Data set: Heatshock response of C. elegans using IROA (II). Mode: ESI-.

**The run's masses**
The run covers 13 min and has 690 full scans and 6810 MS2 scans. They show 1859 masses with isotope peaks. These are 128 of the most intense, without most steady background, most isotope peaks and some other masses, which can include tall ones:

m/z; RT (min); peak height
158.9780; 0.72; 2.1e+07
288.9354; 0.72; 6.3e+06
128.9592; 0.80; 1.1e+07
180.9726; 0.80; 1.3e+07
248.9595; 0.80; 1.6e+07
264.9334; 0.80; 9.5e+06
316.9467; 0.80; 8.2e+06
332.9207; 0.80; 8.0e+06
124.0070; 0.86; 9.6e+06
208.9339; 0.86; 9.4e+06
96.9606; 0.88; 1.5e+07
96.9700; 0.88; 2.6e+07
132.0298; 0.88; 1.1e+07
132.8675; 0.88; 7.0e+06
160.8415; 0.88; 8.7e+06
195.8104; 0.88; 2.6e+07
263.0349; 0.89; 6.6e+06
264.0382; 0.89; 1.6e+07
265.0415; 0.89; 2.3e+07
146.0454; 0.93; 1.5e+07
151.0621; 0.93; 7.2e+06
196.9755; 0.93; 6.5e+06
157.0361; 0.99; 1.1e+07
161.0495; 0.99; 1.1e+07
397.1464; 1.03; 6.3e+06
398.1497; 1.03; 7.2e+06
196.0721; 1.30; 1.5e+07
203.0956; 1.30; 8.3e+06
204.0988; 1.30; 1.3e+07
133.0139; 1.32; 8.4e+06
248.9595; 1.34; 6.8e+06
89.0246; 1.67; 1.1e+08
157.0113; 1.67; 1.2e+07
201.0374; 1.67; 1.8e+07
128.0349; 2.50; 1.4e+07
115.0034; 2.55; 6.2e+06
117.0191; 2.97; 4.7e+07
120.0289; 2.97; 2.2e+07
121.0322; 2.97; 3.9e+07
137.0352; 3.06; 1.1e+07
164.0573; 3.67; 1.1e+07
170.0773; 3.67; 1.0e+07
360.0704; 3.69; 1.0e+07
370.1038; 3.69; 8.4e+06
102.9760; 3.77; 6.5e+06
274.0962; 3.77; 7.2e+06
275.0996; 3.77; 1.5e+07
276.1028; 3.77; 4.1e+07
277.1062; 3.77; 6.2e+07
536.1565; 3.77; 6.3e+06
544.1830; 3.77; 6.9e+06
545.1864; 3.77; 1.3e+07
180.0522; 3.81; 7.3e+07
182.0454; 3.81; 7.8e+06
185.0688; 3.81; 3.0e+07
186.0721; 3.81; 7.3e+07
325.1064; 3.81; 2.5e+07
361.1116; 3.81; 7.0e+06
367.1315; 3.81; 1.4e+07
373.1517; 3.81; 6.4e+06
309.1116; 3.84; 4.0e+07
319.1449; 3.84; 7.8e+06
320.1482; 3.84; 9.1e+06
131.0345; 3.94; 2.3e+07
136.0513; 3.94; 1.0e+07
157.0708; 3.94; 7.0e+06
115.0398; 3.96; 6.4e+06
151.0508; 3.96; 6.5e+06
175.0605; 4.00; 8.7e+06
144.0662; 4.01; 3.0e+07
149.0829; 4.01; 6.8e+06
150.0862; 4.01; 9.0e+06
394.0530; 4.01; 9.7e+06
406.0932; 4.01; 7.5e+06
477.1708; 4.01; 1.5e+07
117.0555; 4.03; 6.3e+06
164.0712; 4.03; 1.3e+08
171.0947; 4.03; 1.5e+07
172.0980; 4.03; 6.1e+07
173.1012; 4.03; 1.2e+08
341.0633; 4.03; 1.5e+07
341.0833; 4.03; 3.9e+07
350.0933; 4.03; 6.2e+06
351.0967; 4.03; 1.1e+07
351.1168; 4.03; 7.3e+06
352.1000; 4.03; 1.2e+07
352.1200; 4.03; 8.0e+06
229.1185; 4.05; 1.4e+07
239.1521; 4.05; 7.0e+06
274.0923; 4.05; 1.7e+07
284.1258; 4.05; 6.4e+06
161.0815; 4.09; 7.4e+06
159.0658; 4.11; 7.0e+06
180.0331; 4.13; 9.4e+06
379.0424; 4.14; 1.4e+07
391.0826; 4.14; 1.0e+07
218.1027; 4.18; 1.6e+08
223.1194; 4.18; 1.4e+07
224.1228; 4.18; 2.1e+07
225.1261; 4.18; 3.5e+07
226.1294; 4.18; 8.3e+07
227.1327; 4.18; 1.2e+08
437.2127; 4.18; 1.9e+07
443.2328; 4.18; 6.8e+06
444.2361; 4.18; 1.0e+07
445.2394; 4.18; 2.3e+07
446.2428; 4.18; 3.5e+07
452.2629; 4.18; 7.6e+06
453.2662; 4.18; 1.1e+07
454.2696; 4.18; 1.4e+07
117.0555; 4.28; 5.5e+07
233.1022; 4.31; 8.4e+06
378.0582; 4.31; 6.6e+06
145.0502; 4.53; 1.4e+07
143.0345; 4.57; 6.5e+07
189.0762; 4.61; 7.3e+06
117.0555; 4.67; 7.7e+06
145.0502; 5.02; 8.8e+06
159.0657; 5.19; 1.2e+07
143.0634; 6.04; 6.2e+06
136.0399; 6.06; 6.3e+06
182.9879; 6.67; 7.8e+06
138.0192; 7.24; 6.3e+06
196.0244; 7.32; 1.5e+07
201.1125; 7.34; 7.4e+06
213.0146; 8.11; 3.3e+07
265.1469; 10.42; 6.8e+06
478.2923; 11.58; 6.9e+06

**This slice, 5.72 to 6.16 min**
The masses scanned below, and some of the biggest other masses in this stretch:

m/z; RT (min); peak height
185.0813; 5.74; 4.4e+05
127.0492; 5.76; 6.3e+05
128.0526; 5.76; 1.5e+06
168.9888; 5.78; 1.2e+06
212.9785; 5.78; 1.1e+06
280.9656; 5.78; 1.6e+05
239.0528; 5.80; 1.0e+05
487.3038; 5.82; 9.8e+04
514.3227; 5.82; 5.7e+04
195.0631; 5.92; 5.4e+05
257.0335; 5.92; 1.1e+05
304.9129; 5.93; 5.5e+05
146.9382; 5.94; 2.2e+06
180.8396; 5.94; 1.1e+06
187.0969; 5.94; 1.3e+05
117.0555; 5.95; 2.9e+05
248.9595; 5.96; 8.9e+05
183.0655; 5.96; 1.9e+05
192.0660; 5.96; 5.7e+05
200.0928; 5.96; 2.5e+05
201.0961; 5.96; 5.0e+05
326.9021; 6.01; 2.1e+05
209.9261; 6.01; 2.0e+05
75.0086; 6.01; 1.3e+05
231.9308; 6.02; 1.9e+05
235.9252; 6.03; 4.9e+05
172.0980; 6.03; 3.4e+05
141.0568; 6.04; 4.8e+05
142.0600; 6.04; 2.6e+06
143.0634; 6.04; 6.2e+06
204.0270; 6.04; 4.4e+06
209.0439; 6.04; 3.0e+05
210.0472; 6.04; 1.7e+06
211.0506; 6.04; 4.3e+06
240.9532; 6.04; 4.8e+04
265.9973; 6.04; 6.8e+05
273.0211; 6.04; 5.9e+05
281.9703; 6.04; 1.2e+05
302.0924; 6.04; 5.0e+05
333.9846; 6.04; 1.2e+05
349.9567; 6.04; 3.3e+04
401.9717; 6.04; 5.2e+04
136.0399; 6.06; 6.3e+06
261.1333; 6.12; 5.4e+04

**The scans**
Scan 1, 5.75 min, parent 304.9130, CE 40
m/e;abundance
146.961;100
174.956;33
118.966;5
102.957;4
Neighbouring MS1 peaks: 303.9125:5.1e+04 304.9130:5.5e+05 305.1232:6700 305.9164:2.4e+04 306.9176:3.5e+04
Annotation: Likely inorganic or metal-containing ion.

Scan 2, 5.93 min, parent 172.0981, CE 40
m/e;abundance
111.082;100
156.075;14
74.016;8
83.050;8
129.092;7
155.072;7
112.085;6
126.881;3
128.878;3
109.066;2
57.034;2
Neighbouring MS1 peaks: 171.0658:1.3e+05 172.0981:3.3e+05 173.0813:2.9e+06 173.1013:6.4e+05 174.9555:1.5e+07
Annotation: No confident match or formula.

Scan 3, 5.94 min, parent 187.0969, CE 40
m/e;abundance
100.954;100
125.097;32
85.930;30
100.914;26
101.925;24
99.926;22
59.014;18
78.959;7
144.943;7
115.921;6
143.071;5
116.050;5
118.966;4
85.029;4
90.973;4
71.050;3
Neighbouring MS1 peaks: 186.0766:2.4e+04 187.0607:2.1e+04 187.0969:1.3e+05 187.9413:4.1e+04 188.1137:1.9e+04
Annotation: Ion formula C9H15O4-; adduct and structure open. Much of the strong signal is not assigned to this ion.

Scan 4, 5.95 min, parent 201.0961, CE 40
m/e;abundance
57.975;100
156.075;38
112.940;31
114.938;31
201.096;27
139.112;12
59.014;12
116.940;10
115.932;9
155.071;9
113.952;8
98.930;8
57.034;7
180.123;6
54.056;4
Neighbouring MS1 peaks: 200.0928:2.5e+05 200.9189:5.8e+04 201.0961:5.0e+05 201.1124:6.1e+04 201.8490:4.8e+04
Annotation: Losses from the precursor: CH3NO to 156.075.

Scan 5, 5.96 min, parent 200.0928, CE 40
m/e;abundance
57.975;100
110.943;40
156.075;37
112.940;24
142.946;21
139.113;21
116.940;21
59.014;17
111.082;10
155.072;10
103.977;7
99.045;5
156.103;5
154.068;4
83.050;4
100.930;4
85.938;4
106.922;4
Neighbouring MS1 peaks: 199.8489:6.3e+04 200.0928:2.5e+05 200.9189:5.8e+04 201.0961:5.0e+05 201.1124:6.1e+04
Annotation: Not annotated.

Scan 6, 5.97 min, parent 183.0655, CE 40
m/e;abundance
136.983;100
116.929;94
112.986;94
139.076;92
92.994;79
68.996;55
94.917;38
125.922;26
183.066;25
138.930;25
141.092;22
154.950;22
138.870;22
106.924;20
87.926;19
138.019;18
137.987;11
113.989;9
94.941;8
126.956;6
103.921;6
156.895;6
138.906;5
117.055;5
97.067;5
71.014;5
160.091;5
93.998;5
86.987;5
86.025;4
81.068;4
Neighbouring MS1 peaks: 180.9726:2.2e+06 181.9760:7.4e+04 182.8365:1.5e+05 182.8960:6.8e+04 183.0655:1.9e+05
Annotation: Ion formula probably C9H11O4-. Much of the strong signal is not assigned to this ion. The spectrum may be mixed.

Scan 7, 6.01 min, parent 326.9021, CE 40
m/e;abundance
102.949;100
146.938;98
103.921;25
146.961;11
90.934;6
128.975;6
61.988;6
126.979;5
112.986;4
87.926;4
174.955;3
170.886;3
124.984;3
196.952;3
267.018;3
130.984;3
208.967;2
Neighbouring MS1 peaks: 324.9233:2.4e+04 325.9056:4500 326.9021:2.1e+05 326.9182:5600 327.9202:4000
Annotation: Likely inorganic or metal-containing ion.

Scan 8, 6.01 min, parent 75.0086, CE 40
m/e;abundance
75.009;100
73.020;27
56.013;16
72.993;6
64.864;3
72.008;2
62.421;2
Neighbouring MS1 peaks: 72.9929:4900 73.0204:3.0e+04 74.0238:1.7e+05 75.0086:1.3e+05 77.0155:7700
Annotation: Ion formula probably C2H3O3-.

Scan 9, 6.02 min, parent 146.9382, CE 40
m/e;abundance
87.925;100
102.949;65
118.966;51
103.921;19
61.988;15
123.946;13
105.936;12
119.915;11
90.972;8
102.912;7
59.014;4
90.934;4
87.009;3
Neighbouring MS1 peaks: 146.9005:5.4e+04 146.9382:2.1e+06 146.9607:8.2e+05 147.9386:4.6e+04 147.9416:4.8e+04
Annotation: Likely inorganic or metal-containing ion.

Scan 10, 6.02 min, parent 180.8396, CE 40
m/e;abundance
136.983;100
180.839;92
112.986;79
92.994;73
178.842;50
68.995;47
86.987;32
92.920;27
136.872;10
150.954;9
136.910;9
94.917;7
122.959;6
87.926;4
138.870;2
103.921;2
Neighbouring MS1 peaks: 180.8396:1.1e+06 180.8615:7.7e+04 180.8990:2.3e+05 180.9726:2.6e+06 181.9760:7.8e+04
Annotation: Likely inorganic or metal-containing ion. The spectrum may be mixed.

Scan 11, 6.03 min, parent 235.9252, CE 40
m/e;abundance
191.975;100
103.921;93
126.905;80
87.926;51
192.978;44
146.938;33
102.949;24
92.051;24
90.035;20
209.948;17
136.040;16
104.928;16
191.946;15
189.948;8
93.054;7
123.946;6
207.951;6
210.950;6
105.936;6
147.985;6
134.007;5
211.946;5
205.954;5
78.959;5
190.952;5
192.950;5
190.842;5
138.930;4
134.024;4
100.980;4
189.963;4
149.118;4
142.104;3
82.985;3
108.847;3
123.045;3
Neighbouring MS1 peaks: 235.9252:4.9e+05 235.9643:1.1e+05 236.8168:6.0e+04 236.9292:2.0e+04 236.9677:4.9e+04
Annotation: Likely inorganic or metal-containing ion.

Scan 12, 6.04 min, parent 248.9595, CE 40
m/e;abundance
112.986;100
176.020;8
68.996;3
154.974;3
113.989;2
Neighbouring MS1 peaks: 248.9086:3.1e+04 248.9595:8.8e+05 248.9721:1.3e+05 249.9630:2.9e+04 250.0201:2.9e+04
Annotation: Likely inorganic or metal-containing ion. A better scan would help confirm this.

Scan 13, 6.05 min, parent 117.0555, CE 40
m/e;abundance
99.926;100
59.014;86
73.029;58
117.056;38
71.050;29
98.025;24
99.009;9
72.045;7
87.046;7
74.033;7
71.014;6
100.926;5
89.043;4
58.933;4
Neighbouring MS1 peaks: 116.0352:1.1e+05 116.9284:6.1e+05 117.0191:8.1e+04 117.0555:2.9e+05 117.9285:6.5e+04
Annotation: Ion formula C5H9O3-; adduct and structure open. The spectrum may be mixed.
Peak formulas, by exact mass:
  117.056 C5H9O3- (precursor)
  87.046 C4H7O2- loss of CH2O
  73.029 C3H5O2- loss of C2H4O
  71.050 C4H7O- loss of CH2O2
  71.014 C3H3O2- loss of C2H6O
  59.014 C2H3O2- loss of C3H6O

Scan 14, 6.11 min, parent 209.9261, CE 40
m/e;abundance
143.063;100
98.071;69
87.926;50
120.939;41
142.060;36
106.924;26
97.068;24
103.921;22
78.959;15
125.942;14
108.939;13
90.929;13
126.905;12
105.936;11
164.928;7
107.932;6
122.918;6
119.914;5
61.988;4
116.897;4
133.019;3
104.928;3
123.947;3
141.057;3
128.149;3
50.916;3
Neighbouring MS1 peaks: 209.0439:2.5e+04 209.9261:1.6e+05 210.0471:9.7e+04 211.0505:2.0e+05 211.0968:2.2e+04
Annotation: Likely inorganic or metal-containing ion.

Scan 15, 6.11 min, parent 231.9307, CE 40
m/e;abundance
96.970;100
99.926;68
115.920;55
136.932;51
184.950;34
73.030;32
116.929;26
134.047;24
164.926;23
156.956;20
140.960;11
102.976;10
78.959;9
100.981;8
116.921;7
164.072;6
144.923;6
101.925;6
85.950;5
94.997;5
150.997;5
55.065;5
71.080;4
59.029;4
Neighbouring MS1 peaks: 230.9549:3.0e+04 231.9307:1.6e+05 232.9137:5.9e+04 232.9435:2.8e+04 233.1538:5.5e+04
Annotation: Likely inorganic or metal-containing ion.

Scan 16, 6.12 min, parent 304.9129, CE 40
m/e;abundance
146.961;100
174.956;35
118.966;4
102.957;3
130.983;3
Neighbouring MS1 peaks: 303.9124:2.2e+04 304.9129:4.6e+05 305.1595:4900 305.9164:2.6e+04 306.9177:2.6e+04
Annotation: Likely inorganic or metal-containing ion.

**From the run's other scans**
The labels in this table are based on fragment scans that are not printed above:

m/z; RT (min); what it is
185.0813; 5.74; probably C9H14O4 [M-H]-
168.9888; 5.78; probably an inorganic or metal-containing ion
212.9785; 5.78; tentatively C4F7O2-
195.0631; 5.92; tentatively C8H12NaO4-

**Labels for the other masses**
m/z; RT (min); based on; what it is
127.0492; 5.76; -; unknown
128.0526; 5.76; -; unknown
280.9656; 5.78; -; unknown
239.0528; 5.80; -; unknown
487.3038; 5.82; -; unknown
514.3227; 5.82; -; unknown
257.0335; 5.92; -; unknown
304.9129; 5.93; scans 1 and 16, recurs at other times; probably an inorganic or metal-containing ion (perhaps background, or a peak's tail)
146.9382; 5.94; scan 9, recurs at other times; probably an inorganic or metal-containing ion (perhaps background, or a peak's tail)
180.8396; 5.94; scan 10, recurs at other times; probably an inorganic or metal-containing ion (perhaps background, or a peak's tail)
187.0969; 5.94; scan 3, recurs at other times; probably C9H15O4- (the spectrum may be mixed) (perhaps background, or a peak's tail)
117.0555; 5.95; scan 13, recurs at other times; C5H9O3- (the spectrum may be mixed) (perhaps background, or a peak's tail)
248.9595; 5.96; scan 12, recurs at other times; probably an inorganic or metal-containing ion (perhaps background, or a peak's tail)
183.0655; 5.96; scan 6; tentatively C9H11O4- (the spectrum may be mixed)
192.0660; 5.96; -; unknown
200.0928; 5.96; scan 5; unknown
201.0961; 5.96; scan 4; unknown
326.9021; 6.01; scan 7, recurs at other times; probably an inorganic or metal-containing ion (perhaps background, or a peak's tail)
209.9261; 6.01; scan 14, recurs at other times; probably an inorganic or metal-containing ion (perhaps background, or a peak's tail)
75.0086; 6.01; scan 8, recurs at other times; tentatively C2H3O3- (perhaps background, or a peak's tail)
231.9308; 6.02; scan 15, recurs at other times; probably an inorganic or metal-containing ion (perhaps background, or a peak's tail)
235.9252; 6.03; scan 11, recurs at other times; probably an inorganic or metal-containing ion (perhaps background, or a peak's tail)
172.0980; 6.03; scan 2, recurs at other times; unknown (perhaps background, or a peak's tail)
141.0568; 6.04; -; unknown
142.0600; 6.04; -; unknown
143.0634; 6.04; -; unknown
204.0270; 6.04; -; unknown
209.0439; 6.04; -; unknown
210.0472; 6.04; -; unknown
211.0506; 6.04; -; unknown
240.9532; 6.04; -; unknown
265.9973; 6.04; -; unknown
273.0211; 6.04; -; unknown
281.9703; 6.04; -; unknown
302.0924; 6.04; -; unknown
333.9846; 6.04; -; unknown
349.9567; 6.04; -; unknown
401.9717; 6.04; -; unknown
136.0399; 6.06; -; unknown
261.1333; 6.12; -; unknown